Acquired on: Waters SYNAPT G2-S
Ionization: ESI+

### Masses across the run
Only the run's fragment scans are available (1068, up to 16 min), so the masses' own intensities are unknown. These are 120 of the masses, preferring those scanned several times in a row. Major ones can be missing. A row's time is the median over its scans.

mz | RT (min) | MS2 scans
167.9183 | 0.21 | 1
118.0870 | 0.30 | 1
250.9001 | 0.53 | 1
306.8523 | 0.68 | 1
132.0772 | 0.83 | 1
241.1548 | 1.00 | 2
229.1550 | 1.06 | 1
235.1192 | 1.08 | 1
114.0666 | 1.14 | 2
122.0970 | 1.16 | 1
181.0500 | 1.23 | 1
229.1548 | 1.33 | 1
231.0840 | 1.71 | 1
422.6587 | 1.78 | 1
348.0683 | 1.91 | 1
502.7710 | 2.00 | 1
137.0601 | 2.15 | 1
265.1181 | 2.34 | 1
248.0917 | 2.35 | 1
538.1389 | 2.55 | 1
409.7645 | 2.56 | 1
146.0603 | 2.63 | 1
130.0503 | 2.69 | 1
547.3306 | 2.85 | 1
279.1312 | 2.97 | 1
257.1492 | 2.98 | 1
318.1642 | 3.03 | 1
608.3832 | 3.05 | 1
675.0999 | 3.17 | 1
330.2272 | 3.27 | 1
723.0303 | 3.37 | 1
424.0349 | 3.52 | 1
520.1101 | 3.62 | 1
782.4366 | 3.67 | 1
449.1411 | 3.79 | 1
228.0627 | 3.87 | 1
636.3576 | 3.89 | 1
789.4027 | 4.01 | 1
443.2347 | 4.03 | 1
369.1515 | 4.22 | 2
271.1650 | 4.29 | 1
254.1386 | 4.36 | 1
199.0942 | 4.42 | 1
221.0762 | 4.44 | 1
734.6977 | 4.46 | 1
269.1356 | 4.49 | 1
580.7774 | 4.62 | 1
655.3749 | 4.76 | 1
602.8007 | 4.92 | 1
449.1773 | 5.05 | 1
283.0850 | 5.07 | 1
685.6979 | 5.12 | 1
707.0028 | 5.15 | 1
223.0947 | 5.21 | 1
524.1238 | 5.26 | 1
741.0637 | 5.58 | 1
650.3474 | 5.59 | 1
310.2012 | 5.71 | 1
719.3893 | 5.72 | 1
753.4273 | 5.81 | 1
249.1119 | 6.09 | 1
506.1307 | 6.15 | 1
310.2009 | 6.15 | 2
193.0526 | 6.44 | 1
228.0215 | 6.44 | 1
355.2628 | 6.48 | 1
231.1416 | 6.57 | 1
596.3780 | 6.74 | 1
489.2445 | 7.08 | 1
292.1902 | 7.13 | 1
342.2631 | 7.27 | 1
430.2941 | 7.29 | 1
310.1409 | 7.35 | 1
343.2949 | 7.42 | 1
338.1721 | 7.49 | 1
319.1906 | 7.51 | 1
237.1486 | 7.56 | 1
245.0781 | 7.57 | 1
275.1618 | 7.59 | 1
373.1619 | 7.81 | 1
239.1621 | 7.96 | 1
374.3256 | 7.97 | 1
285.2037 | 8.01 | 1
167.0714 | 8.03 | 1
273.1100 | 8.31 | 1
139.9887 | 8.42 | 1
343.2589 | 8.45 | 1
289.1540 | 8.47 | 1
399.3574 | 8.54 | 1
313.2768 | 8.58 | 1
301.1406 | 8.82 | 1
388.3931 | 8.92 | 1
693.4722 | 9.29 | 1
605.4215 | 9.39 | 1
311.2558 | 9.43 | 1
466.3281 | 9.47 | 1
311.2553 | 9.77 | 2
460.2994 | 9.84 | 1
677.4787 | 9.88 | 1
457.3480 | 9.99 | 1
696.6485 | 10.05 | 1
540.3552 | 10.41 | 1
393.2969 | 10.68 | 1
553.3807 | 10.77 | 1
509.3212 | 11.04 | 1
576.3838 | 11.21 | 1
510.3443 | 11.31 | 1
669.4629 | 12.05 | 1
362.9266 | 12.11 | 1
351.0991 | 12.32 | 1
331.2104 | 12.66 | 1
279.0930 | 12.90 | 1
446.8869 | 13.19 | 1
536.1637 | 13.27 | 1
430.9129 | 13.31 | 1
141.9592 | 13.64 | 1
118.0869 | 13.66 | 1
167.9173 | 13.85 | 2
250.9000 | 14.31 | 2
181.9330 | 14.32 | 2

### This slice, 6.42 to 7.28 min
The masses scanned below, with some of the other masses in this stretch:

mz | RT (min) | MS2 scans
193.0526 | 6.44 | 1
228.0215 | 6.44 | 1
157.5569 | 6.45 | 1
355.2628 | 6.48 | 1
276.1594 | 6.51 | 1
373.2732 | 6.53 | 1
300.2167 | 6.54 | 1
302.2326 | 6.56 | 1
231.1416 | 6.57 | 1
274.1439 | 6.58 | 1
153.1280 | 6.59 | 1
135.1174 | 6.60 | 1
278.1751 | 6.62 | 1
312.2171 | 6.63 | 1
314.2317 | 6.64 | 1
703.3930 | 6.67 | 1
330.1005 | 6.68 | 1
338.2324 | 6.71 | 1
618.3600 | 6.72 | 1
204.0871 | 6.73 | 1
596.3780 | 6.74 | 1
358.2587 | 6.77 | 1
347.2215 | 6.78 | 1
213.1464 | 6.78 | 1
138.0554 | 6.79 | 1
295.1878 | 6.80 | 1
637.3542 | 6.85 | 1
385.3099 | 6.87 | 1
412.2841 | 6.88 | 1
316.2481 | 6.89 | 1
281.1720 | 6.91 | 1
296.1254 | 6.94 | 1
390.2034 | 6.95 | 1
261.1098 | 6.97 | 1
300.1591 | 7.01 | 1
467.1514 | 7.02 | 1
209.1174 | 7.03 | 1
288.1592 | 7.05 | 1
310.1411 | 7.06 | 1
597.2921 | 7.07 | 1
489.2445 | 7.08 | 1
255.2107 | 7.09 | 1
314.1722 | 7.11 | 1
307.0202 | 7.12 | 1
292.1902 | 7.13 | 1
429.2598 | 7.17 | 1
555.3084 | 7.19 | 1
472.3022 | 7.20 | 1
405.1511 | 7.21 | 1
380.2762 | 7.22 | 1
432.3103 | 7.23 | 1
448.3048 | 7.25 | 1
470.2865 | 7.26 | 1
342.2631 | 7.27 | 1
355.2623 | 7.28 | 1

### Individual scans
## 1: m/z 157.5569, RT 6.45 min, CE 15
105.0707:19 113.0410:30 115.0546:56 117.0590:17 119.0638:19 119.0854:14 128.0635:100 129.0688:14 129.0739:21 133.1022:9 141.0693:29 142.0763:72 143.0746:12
Unknown.

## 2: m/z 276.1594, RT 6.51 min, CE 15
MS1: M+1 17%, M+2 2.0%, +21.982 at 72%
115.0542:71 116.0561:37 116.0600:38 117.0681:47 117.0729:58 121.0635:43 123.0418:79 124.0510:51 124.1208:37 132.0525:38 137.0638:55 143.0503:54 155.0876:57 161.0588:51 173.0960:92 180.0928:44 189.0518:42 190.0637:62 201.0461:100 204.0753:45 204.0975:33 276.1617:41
Ion formula probably C16H22NO3+. Some main peaks are unassigned, so the spectrum may be mixed.

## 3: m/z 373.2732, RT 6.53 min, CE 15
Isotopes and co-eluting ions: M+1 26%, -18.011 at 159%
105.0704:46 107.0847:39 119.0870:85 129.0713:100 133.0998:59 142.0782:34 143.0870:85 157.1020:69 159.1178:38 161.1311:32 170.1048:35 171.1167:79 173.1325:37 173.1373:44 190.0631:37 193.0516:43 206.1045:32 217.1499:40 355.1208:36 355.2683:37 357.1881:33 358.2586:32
Composition C24H37O3+; not identified further.

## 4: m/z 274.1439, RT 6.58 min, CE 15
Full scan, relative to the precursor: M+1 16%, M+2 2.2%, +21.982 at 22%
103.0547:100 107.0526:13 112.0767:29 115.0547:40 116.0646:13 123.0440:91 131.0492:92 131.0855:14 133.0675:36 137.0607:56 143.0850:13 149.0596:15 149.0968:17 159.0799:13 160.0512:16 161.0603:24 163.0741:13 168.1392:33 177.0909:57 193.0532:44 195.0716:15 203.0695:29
Ion formula probably C16H20NO3+. Confidence 0.83.
Annotated peaks:
203.0695: C12H11O3+ (loss of C4H9N)
177.0909: C11H13O2+ (loss of C5H7NO)
163.0741: C10H11O2+ (loss of C6H9NO)
161.0603: C10H9O2+ (loss of C6H11NO)
159.0799: C11H11O+ (loss of C5H9NO2)
149.0968: C10H13O+ (loss of C6H7NO2)
149.0596: C9H9O2+ (loss of C7H11NO)
143.0850: C11H11+ (loss of C5H9NO3)
137.0607: C8H9O2+ (loss of C8H11NO)
131.0855: C10H11+ (loss of C6H9NO3)
131.0492: C9H7O+ (loss of C7H13NO2)
123.0440: C7H7O2+ (loss of C9H13NO)
115.0547: C9H7+ (loss of C7H13NO3)
112.0767: C6H10NO+ (loss of C10H10O2)
103.0547: C8H7+ (loss of C8H13NO3)

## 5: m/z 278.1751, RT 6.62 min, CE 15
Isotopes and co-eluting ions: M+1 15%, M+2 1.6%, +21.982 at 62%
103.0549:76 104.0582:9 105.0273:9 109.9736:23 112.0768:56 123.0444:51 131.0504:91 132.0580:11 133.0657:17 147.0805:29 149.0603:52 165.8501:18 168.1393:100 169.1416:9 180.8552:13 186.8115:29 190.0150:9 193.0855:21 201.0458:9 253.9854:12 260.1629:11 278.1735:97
Likely formula C16H23NO3 ([M+H]+, ion C16H24NO3+). Confidence 0.78.
Chance of each structure for C16H23NO3 [M+H]+:
0.26 O=C(CCCCc1ccc(O)c(O)c1)N1CCCCC1
0.74 not listed
Annotated peaks:
278.1735: C16H24NO3+ precursor
260.1629: C16H22NO2+ (loss of H2O)
193.0855: C11H13O3+ (loss of C5H11N)
168.1393: C10H18NO+ (loss of C6H6O2)
149.0603: C9H9O2+ (loss of C7H15NO)
147.0805: C10H11O+ (loss of C6H13NO2)
133.0657: C9H9O+ (loss of C7H15NO2)
131.0504: C9H7O+ (loss of C7H17NO2)
123.0444: C7H7O2+ (loss of C9H17NO)
112.0768: C6H10NO+ (loss of C10H14O2)
103.0549: C8H7+ (loss of C8H17NO3)

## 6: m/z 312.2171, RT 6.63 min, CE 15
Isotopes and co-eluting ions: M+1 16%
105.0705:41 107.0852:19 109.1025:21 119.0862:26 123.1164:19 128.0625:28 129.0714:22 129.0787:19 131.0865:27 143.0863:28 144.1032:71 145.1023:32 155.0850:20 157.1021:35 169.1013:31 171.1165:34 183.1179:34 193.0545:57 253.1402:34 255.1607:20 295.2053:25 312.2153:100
Ion formula probably C17H30NO4+. A better scan would help confirm this. Confidence 0.81.
Chance of each structure for C17H29NO4 [M+H]+:
0.09 CC(C)=CCCC(C)=CC(=O)OC(CC(=O)[O-])C[N+](C)(C)C
0.03 COCCN(CCC(=O)OC)C(=O)C1C(C=C(C)C)C1(C)C
0.88 not listed
Annotated peaks:
312.2153: C17H30NO4+ precursor
255.1607: C14H23O4+ (loss of C3H7N)
183.1179: C14H15+
171.1165: C13H15+
169.1013: C13H13+
157.1021: C12H13+
155.0850: C12H11+
145.1023: C11H13+
144.1032: C7H14NO2+ (loss of C10H16O2)
143.0863: C11H11+
131.0865: C10H11+
129.0714: C10H9+
123.1164: C9H15+ (loss of C8H15NO4)
119.0862: C9H11+ (loss of C8H19NO4)
109.1025: C8H13+
107.0852: C8H11+
105.0705: C8H9+

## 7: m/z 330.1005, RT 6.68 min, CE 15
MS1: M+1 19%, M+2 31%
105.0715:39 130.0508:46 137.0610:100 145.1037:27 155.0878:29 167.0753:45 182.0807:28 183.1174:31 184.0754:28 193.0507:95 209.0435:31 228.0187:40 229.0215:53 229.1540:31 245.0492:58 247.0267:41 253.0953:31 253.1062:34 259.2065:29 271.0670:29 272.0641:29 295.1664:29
Composition C17H17ClN3O2+; not identified further. A better scan would help confirm this. Some main peaks are unassigned, so the spectrum may be mixed.

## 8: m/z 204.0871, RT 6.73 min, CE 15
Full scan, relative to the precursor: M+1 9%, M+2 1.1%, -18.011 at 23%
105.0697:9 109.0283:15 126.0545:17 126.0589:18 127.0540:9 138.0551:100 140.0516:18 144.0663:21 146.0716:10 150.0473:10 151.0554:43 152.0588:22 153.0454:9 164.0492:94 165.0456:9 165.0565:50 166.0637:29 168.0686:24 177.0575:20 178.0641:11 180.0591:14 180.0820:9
Ion formula probably C8H14NO5+. Some main peaks are unassigned, so the spectrum may be mixed.

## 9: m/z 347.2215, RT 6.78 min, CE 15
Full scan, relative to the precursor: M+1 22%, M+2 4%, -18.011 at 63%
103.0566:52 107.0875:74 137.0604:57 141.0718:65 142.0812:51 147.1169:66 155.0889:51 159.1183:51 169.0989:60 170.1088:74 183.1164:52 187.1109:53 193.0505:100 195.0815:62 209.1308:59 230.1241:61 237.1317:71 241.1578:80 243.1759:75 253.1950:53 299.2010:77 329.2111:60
Composition C21H31O4+; not identified further. Some main peaks are unassigned, so the spectrum may be mixed.

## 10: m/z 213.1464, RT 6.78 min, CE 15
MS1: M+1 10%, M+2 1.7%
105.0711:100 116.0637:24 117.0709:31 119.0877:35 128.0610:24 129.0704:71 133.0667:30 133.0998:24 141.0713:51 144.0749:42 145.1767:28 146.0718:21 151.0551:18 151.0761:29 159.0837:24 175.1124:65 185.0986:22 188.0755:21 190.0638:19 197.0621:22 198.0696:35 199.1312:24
Unknown.

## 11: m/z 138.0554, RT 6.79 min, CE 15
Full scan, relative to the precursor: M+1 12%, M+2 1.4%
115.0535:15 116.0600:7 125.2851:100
Ion formula probably C7H8NO2+. Possibly formed in the source. Some main peaks are unassigned, so the spectrum may be mixed.

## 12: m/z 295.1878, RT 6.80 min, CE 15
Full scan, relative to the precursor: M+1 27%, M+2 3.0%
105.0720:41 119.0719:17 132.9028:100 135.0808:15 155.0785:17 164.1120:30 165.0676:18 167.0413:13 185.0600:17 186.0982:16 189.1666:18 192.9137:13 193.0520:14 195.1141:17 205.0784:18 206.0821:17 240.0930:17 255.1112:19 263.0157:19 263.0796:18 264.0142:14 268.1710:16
No confident match or formula.

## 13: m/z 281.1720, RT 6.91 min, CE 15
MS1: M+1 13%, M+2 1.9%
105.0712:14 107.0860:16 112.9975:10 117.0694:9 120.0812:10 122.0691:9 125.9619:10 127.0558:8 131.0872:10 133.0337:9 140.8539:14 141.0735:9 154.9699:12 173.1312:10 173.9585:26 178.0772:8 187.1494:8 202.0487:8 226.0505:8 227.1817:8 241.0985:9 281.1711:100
By mass alone: 120.0812 C8H10N+, 105.0712 C8H9+. Possible markers: 120.0812 (phenylalanine immonium).

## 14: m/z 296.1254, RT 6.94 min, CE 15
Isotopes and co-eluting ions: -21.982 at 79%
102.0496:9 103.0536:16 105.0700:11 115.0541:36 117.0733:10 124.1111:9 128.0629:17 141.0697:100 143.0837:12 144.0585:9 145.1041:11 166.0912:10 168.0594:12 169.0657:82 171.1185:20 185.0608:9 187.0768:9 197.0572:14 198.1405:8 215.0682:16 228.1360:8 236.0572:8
By mass alone: 115.0541 C9H7+, 105.0700 C8H9+.

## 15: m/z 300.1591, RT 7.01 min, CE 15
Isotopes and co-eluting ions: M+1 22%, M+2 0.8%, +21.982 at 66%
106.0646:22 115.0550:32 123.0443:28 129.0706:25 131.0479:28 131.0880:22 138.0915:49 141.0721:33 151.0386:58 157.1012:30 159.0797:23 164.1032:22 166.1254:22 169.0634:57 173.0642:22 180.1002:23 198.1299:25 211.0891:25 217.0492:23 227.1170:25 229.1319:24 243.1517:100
Ion formula probably C18H22NO3+. Some main peaks are unassigned, so the spectrum may be mixed.

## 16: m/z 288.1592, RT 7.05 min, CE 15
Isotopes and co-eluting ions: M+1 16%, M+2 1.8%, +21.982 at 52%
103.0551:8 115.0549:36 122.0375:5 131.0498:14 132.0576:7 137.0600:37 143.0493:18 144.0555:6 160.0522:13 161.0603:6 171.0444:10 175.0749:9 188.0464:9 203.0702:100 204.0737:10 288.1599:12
Composition C17H22NO3+; not identified further. Confidence 1.00.
Annotated peaks:
288.1599: C17H22NO3+ precursor
203.0702: C12H11O3+ (loss of C5H11N)
175.0749: C11H11O2+ (loss of C6H11NO)
171.0444: C11H7O2+ (loss of C6H15NO)
161.0603: C10H9O2+ (loss of C7H13NO)
143.0493: C10H7O+ (loss of C7H15NO2)
137.0600: C8H9O2+ (loss of C9H13NO)
131.0498: C9H7O+ (loss of C8H15NO2)
115.0549: C9H7+ (loss of C8H15NO3)
103.0551: C8H7+ (loss of C9H15NO3)

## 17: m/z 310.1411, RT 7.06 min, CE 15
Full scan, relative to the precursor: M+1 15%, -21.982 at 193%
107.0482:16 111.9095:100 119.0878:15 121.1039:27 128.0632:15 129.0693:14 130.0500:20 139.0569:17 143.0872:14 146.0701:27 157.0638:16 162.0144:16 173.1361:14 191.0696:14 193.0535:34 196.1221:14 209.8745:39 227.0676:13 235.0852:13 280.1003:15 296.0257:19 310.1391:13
Composition C17H21NNaO3+; not identified further. This ion alone may not settle the call. Some main peaks are unassigned, so the spectrum may be mixed.

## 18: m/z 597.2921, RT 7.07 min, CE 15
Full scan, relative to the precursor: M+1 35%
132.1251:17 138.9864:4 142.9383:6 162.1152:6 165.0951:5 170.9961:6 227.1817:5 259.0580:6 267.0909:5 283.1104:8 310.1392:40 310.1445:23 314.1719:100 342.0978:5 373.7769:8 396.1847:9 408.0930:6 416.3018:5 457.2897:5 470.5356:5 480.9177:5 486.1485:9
Tentatively Feruperin, COc1cc(C=CC=CC(=O)N2CCCCC2)ccc1O (C17H21NO3, [2M+Na]+). This ion alone may not settle the call. Confidence 0.63.
Annotated peaks:
314.1719: C17H25NNaO3+
310.1445: C19H20NO3+

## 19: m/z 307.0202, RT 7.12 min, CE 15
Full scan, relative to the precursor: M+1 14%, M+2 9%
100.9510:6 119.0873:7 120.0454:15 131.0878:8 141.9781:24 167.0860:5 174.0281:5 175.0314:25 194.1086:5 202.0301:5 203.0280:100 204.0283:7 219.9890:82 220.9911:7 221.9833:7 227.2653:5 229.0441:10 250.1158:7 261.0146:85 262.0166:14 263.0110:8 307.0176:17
Tentatively O=C(O)C1CSC(c2csc(-c3ccccc3O)n2)=N1 (C13H10N2O3S2, [M+H]+). Confidence 0.68.
Chance of each structure for C13H10N2O3S2 [M+H]+:
0.68 O=C(O)C1CSC(c2csc(-c3ccccc3O)n2)=N1
0.32 not listed
Annotated peaks:
307.0176: C13H11N2O3S2+ precursor
261.0146: C12H9N2OS2+ (loss of CH2O2)
229.0441: C12H9N2OS+ (loss of CH2O2S)
219.9890: C10H6NOS2+ (loss of C3H5NO2)
203.0280: C10H7N2OS+ (loss of C3H4O2S)
175.0314: C9H7N2S+ (loss of C4H4O3S)
167.0860: C13H11+ (loss of N2O3S2)
141.9781: C5H4NS2+ (loss of C8H7NO3)
120.0454: C7H6NO+ (loss of C6H5NO2S2)
100.9510: C3HS2+

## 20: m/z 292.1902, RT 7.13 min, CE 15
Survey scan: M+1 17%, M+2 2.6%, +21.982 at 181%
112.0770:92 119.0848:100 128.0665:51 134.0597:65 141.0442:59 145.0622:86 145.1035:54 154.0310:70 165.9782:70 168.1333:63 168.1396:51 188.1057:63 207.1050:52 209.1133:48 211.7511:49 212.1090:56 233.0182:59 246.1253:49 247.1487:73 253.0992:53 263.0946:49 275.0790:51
Ion formula probably C17H26NO3+. Some main peaks are unassigned, so the spectrum may be mixed.

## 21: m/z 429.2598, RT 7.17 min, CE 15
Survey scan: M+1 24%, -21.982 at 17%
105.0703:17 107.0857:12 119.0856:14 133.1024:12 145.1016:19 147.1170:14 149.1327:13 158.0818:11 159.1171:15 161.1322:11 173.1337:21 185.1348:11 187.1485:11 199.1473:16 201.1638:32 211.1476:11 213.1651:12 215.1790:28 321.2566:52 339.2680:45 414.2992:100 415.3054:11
By mass alone: 159.1171 C12H15+, 149.1327 C11H17+, 147.1170 C11H15+, 145.1016 C11H13+, 133.1024 C10H13+, 119.0856 C9H11+, 107.0857 C8H11+, 105.0703 C8H9+.

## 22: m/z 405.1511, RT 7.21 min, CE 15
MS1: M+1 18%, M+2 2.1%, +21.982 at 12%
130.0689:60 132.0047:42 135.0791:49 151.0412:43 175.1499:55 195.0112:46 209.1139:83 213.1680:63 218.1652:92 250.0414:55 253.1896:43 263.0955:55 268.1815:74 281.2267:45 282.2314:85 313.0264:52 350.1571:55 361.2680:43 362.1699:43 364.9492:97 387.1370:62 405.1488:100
Composition C19H26NaO8+; not identified further. A better scan would help confirm this.

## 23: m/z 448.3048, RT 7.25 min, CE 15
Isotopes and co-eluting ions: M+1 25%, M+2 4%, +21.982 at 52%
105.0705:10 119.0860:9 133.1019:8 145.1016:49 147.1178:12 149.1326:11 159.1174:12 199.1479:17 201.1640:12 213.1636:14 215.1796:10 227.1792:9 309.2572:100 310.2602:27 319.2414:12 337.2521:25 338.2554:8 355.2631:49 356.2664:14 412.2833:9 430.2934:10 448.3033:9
Composition C26H42NO5+; not identified further. Confidence 1.00.
Annotated peaks:
448.3033: C26H42NO5+ precursor
430.2934: C26H40NO4+ (loss of H2O)
412.2833: C26H38NO3+ (loss of 2 H2O)
355.2631: C24H35O2+ (loss of C2H7NO3)
337.2521: C24H33O+
319.2414: C24H31+
309.2572: C23H33+ (loss of C3H9NO5)
227.1792: C17H23+
215.1796: C16H23+
213.1636: C16H21+
201.1640: C15H21+
199.1479: C15H19+
159.1174: C12H15+
149.1326: C11H17+
147.1178: C11H15+
145.1016: C11H13+
133.1019: C10H13+
119.0860: C9H11+
105.0705: C8H9+

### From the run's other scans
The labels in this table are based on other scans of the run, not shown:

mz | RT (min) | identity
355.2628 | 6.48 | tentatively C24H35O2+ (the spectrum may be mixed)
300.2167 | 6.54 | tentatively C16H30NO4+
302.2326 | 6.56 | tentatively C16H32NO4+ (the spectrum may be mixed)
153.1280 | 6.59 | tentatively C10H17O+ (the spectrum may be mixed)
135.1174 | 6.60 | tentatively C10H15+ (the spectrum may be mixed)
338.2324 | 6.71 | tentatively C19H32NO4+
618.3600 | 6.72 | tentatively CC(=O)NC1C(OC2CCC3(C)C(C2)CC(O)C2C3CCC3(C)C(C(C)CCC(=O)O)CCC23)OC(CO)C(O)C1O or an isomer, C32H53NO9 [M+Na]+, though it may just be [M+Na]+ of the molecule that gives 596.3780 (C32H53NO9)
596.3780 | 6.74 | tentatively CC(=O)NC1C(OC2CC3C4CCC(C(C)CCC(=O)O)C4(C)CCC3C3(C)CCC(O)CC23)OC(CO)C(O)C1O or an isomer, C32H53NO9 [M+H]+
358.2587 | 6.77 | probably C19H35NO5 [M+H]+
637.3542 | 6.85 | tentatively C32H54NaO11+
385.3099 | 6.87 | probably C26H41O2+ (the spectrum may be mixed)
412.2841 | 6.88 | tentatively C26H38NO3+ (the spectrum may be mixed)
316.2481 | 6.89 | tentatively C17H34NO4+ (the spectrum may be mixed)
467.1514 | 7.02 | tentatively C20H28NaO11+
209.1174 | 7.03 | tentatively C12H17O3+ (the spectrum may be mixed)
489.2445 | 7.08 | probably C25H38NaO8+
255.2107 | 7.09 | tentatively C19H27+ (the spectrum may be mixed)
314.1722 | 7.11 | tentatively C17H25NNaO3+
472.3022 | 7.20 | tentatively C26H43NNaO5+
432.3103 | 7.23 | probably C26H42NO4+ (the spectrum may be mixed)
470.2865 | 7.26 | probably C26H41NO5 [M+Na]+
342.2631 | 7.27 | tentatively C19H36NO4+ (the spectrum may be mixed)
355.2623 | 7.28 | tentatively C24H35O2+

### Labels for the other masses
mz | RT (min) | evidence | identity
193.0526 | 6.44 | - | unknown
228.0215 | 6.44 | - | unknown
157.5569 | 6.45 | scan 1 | unknown
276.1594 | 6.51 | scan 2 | tentatively C16H22NO3+ (the spectrum may be mixed)
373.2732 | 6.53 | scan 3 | probably C24H37O3+
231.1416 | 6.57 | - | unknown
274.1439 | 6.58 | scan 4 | tentatively C16H20NO3+
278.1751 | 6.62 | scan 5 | probably C16H23NO3 [M+H]+
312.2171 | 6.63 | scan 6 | tentatively C17H30NO4+
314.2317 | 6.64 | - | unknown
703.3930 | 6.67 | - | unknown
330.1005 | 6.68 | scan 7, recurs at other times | probably C17H17ClN3O2+ (the spectrum may be mixed) (perhaps background, or a peak's tail)
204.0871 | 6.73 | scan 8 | tentatively C8H14NO5+ (the spectrum may be mixed)
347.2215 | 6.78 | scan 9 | probably C21H31O4+ (the spectrum may be mixed)
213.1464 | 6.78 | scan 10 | unknown
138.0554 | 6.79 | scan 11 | tentatively C7H8NO2+ (the spectrum may be mixed)
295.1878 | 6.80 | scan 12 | unknown
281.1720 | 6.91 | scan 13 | unknown
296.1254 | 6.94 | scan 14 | unknown
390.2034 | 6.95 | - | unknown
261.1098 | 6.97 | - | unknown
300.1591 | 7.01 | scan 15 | tentatively C18H22NO3+ (the spectrum may be mixed)
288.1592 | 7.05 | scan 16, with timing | probably [M+H]+ of the molecule that gives 597.2921 (tentatively Feruperin)
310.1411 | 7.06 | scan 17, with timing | probably [M+Na]+ of the molecule that gives 597.2921 (tentatively Feruperin)
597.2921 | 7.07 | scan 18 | tentatively Feruperin, C17H21NO3 [2M+Na]+
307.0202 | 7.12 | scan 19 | tentatively O=C(O)C1CSC(c2csc(-c3ccccc3O)n2)=N1, C13H10N2O3S2 [M+H]+
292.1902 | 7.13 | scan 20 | tentatively C17H26NO3+ (the spectrum may be mixed)
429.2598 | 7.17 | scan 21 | unknown
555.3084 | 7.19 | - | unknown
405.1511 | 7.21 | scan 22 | probably C19H26NaO8+
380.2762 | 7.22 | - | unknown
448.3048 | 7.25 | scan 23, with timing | probably [M+H]+ of the molecule that gives 470.2865 (C26H41NO5)

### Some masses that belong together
- At 7.07 min, 3 masses probably come from one molecule, tentatively Feruperin (C17H21NO3): 597.2921 [2M+Na]+, 288.1592 [M+H]+ and 310.1411 [M+Na]+.
- At 7.26 min, 2 masses probably come from one molecule, C26H41NO5: 470.2865 [M+Na]+ and 448.3048 [M+H]+.